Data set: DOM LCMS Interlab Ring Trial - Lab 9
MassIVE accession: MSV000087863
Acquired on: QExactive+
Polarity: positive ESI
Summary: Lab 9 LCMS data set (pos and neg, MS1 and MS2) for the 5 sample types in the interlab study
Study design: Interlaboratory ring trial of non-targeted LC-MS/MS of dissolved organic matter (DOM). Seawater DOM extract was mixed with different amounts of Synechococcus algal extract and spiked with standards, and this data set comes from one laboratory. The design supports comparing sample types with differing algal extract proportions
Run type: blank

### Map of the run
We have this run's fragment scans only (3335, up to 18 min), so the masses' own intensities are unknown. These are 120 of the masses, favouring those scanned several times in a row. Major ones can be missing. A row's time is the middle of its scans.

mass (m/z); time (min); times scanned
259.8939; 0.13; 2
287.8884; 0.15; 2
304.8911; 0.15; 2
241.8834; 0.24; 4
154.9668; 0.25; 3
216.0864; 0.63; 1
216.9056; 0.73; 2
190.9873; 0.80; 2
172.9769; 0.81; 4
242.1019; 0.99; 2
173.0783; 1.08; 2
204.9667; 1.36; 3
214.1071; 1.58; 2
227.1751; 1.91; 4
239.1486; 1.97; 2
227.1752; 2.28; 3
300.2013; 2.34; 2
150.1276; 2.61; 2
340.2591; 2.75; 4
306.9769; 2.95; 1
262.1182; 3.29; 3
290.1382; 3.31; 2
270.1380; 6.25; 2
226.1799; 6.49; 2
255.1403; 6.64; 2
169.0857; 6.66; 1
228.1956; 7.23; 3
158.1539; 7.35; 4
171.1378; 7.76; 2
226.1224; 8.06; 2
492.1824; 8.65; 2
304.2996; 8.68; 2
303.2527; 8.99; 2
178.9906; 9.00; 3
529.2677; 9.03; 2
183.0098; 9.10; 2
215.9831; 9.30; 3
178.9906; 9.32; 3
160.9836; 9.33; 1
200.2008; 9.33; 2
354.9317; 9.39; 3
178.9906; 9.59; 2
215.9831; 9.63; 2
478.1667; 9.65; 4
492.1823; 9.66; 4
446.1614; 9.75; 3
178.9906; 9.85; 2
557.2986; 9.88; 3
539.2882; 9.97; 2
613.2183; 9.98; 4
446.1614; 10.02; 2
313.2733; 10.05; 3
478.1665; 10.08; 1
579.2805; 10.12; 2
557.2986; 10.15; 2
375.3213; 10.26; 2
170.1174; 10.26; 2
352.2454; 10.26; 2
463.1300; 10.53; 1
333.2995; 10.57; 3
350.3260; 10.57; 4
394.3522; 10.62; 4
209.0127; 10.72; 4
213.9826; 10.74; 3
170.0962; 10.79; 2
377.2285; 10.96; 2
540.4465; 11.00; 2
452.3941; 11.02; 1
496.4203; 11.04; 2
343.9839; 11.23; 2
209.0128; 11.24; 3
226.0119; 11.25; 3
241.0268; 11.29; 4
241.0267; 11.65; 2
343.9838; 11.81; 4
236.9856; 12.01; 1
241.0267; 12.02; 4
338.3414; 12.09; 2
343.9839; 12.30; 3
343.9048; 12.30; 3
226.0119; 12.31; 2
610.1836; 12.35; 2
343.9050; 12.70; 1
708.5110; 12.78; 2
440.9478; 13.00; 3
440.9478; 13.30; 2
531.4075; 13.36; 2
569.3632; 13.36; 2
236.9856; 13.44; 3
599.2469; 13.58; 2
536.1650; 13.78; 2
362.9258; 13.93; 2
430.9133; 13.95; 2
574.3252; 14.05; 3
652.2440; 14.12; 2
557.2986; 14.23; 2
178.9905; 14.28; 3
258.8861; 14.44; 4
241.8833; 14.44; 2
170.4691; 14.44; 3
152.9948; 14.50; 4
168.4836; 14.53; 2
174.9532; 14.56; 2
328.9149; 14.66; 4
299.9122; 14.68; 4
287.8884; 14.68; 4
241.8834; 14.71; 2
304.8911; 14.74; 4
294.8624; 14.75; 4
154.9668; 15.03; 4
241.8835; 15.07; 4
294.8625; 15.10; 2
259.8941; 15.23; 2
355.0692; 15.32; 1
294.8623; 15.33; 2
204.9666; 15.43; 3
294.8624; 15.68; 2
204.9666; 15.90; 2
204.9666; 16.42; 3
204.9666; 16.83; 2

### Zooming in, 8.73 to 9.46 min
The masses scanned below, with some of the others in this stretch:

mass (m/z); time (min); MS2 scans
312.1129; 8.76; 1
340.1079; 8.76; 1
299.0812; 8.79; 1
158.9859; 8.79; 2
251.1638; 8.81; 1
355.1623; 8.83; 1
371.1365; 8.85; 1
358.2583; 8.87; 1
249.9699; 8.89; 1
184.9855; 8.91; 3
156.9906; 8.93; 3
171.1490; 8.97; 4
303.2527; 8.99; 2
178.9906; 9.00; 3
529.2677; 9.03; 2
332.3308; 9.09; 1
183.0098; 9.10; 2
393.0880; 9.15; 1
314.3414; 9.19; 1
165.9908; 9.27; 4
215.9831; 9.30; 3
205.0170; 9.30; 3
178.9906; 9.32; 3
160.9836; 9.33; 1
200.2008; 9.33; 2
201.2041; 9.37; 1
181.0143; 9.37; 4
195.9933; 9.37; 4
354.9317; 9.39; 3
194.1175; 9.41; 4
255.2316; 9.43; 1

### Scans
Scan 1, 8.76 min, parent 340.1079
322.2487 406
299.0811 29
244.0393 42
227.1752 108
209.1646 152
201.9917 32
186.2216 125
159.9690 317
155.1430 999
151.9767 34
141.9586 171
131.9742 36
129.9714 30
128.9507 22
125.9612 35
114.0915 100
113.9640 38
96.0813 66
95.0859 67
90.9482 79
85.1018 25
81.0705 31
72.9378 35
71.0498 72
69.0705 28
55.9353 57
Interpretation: Unknown.

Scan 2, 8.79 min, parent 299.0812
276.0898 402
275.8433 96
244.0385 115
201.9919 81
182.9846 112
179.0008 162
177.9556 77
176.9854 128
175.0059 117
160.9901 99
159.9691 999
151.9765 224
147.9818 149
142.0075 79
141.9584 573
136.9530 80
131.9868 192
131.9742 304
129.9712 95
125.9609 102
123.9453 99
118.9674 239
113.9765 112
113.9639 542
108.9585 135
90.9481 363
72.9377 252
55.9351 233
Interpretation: Likely inorganic or metal-containing ion. (p = 0.80)

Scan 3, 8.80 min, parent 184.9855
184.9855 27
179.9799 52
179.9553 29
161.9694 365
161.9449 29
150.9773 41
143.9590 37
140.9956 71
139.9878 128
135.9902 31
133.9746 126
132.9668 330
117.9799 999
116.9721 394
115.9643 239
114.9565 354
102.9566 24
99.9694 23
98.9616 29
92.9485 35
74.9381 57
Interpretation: Likely inorganic or metal-containing ion. (p = 0.80)

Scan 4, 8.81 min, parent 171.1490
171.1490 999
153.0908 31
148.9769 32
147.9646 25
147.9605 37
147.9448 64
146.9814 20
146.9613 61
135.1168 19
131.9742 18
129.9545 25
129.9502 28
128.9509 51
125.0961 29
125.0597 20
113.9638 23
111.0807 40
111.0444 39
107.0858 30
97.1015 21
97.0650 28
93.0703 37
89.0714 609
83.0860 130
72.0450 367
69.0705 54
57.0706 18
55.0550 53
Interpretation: Ion C9H19N2O+, likely [M+H]+ of C9H18N2O; structure open. (p = 0.89).
Peaks: 171.1490 precursor | 125.0961 C8H13O+ loss of CH6N2 | 111.0807 C7H11O+ loss of C2H8N2 | 107.0858 C8H11+ | 97.0650 C6H9O+ loss of C3H10N2 | 93.0703 C7H9+ | 89.0714 C3H9N2O+ loss of C6H10 | 83.0860 C6H11+ loss of C3H8N2O | 72.0450 C3H6NO+ loss of C6H13N | 69.0705 C5H9+ | 55.0550 C4H7+
Ranked candidates for C9H18N2O [M+H]+: 3-Cyclohexyl-1,1-dimethylurea, CN(C)C(=O)NC1CCCCC1, p=0.25 | other, p=0.75

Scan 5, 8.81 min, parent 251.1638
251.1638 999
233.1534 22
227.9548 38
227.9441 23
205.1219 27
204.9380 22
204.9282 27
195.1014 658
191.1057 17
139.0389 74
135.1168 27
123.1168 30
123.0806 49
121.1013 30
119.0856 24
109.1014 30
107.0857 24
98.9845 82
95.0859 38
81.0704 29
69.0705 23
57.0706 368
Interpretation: Tentatively 3,5-Di-Tert-Butyl-4-Hydroxybenzoic Acid, CC(C)(C)c1cc(C(=O)O)cc(C(C)(C)C)c1O (C15H22O3, [M+H]+). (p = 0.67).
Peaks: 251.1638 precursor | 205.1219 C13H17O2+ loss of C2H6O | 195.1014 C11H15O3+ loss of C4H8 | 139.0389 C7H7O3+ | 135.1168 C10H15+ | 123.1168 C9H15+ | 123.0806 C8H11O+ | 121.1013 C9H13+ | 109.1014 C8H13+ | 95.0859 C7H11+ | 81.0704 C6H9+ | 57.0706 C4H9+
Ranked candidates for C15H22O3 [M+H]+: 3,5-Di-Tert-Butyl-4-Hydroxybenzoic Acid, CC(C)(C)c1cc(C(=O)O)cc(C(C)(C)C)c1O, p=0.67 | other, p=0.33

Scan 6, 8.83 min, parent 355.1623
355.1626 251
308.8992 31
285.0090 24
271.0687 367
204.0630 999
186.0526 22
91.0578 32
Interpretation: C18H24N2O4, seen as [M+Na]+. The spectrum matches Isoxaben, CCC(C)(CC)c1cc(NC(=O)c2c(OC)cccc2OC)on1 (MSI level 2).
Peaks: 355.1626 precursor | 271.0687 C12H12N2NaO4+ loss of C6H12 | 204.0630 C9H11NNaO3+ | 186.0526 C9H9NNaO2+

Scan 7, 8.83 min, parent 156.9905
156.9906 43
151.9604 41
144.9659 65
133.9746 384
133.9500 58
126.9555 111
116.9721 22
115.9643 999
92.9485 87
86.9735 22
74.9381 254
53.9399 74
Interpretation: Likely inorganic or metal-containing ion. (p = 0.80)

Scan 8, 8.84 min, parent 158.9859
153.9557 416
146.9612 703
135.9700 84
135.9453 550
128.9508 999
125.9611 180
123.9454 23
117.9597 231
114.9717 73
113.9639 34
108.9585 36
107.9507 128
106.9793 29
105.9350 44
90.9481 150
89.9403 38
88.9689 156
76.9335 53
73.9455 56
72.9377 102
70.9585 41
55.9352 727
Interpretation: Likely inorganic or metal-containing ion. (p = 0.80)

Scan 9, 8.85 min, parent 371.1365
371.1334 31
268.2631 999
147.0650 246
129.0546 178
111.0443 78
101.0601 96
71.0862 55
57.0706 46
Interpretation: Appears at about the same time as scan 6, and the two masses fit one molecule, C18H24N2O4, as [M+Na]+ there and [M+K]+ here. Going by this scan only: Unassigned.

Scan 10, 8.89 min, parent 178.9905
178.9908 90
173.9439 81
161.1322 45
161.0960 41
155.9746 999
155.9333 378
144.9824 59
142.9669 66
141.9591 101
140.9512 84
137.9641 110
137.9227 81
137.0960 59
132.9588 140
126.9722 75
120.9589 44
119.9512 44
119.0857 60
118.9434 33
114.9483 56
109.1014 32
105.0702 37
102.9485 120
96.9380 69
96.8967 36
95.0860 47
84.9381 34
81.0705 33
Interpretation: Likely inorganic or metal-containing ion. (p = 0.80)

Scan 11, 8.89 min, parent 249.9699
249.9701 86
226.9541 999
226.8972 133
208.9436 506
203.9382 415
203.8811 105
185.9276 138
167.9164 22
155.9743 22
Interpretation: Likely inorganic or metal-containing ion. (p = 0.80)

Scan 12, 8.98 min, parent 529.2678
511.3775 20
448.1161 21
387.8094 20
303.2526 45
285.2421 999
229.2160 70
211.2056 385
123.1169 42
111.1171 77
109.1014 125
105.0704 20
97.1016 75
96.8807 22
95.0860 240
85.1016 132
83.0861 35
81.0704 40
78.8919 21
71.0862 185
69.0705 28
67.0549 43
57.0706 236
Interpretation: A weak lead: SQMG 14:0, C23H44O11S, [M+H]+. (p = 0.58).
Peaks: 303.2526 C17H35O4+ | 285.2421 C17H33O3+ | 229.2160 C14H29O2+ | 211.2056 C14H27O+ | 123.1169 C9H15+ | 111.1171 C8H15+ | 109.1014 C8H13+ | 97.1016 C7H13+ | 95.0860 C7H11+ | 85.1016 C6H13+ | 81.0704 C6H9+ | 71.0862 C5H11+ | 67.0549 C5H7+ | 57.0706 C4H9+

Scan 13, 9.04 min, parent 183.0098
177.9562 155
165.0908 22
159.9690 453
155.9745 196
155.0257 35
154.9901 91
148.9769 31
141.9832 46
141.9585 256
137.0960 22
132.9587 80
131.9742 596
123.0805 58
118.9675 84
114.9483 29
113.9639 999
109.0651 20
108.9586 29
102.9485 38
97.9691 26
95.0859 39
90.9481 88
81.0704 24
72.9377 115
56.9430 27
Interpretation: Likely inorganic or metal-containing ion. (p = 0.80)

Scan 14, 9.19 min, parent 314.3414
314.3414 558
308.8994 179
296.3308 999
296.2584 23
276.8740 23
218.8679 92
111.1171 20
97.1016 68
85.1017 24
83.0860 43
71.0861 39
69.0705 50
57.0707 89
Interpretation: A weak lead: SPB 20:0;O, C20H43NO, [M+H]+. (p = 0.64).
Peaks: 314.3414 precursor | 296.3308 C20H42N+ loss of H2O | 97.1016 C7H13+ | 83.0860 C6H11+ | 69.0705 C5H9+ | 57.0707 C4H9+

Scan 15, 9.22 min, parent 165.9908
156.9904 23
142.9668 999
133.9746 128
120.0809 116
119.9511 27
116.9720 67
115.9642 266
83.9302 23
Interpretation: Likely inorganic or metal-containing ion. (p = 0.80)

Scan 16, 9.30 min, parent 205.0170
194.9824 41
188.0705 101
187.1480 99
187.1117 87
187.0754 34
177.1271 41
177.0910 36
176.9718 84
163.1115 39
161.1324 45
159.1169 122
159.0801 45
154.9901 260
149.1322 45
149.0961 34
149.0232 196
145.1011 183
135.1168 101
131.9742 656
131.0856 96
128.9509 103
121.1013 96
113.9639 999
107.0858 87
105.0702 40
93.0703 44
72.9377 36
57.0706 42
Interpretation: Not annotated.

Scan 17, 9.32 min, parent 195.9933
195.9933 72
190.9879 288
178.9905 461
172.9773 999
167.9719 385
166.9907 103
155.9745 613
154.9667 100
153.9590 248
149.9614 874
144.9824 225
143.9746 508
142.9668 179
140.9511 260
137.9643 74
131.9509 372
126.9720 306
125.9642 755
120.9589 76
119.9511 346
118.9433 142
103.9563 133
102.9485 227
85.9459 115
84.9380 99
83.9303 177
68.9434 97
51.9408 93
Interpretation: Likely inorganic or metal-containing ion. (p = 0.80)

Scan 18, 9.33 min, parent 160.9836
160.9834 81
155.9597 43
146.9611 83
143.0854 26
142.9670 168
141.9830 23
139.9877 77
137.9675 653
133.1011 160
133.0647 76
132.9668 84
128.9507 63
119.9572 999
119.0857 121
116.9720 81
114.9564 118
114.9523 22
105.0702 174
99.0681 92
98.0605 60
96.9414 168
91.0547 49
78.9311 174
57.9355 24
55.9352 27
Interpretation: Likely inorganic or metal-containing ion. (p = 0.80)

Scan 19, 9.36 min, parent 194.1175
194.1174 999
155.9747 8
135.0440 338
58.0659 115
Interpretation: Tentatively (4-carboxyphenyl)methyl-trimethylazanium, C[N+](C)(C)Cc1ccc(C(=O)O)cc1 or a related isomer (C11H16NO2, [M]+). (p = 0.52).
Peaks: 194.1174 precursor | 135.0440 C8H7O2+ loss of C3H9N | 58.0659 C3H8N+
Ranked candidates for C11H16NO2 [M]+: (4-carboxyphenyl)methyl-trimethylazanium, C[N+](C)(C)Cc1ccc(C(=O)O)cc1, p=0.35 | (3-carboxyphenyl)methyl-trimethylazanium, C[N+](C)(C)Cc1cccc(C(=O)O)c1, p=0.06 | other, p=0.59

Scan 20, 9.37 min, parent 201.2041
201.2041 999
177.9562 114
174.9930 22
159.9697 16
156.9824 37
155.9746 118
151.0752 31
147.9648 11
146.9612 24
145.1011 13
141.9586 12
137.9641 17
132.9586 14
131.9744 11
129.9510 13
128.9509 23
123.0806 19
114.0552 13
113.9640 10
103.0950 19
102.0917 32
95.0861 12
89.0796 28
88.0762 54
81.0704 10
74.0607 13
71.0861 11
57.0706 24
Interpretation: The ion is C12H26NO+. What was isolated is the M+1 isotope of that ion.

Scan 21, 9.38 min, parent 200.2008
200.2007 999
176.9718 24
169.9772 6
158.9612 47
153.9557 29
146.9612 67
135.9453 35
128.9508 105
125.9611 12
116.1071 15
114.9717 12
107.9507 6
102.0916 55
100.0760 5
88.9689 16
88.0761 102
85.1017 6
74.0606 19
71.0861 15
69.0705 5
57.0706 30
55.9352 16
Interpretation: The ion is C12H26NO+.

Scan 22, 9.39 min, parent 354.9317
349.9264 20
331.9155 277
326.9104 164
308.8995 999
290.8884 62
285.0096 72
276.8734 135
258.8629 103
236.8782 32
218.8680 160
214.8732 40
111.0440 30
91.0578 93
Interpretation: Likely inorganic or metal-containing ion. (p = 0.80)

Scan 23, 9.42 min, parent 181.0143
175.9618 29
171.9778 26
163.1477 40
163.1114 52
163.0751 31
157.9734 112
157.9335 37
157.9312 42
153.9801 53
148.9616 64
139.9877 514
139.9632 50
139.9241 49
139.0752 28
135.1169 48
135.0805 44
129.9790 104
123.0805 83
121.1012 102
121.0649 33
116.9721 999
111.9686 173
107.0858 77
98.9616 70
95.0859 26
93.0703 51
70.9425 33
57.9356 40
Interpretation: Likely inorganic or metal-containing ion. A better scan would help confirm this. (p = 0.78)

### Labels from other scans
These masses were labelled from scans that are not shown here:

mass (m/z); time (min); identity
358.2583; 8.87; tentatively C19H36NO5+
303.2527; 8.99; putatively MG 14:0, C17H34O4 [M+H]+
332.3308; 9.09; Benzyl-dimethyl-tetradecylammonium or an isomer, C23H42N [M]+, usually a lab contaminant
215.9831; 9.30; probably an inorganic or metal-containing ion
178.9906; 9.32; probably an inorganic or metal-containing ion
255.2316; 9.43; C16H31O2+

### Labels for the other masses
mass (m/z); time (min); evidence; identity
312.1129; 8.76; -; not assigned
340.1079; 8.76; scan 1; not assigned
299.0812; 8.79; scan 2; probably an inorganic or metal-containing ion
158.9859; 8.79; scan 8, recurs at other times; probably an inorganic or metal-containing ion (perhaps background, or a peak's tail)
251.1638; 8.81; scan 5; tentatively 3,5-Di-Tert-Butyl-4-Hydroxybenzoic Acid, C15H22O3 [M+H]+, usually a lab contaminant
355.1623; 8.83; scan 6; putatively Isoxaben, C18H24N2O4 [M+Na]+
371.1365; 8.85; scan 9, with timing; probably [M+K]+ of the molecule that gives 355.1623 (putatively Isoxaben)
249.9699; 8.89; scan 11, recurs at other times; probably an inorganic or metal-containing ion (perhaps background, or a peak's tail)
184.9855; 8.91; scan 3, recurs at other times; probably an inorganic or metal-containing ion (perhaps background, or a peak's tail)
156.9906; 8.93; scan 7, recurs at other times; probably an inorganic or metal-containing ion (perhaps background, or a peak's tail)
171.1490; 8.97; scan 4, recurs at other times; probably C9H18N2O [M+H]+ (perhaps background, or a peak's tail)
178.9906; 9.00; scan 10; probably an inorganic or metal-containing ion
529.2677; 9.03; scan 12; tentatively SQMG 14:0, C23H44O11S [M+H]+
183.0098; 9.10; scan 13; probably an inorganic or metal-containing ion
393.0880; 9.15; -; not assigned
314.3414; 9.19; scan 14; tentatively SPB 20:0;O, C20H43NO [M+H]+
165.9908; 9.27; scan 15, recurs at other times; probably an inorganic or metal-containing ion (perhaps background, or a peak's tail)
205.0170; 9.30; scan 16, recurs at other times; not assigned (perhaps background, or a peak's tail)
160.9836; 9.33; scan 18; probably an inorganic or metal-containing ion
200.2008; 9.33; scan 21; probably C12H26NO+
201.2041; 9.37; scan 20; perhaps an isotope peak of C12H26NO+
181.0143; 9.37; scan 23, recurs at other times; probably an inorganic or metal-containing ion (perhaps background, or a peak's tail)
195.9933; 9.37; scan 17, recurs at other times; probably an inorganic or metal-containing ion (perhaps background, or a peak's tail)
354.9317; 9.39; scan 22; probably an inorganic or metal-containing ion
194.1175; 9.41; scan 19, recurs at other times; tentatively (4-carboxyphenyl)methyl-trimethylazanium or an isomer, C11H16NO2 [M]+, usually a lab contaminant (perhaps background, or a peak's tail)

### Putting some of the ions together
- At 8.83 min, 2 masses probably come from one molecule, putatively Isoxaben (C18H24N2O4): 355.1623 [M+Na]+ and 371.1365 [M+K]+.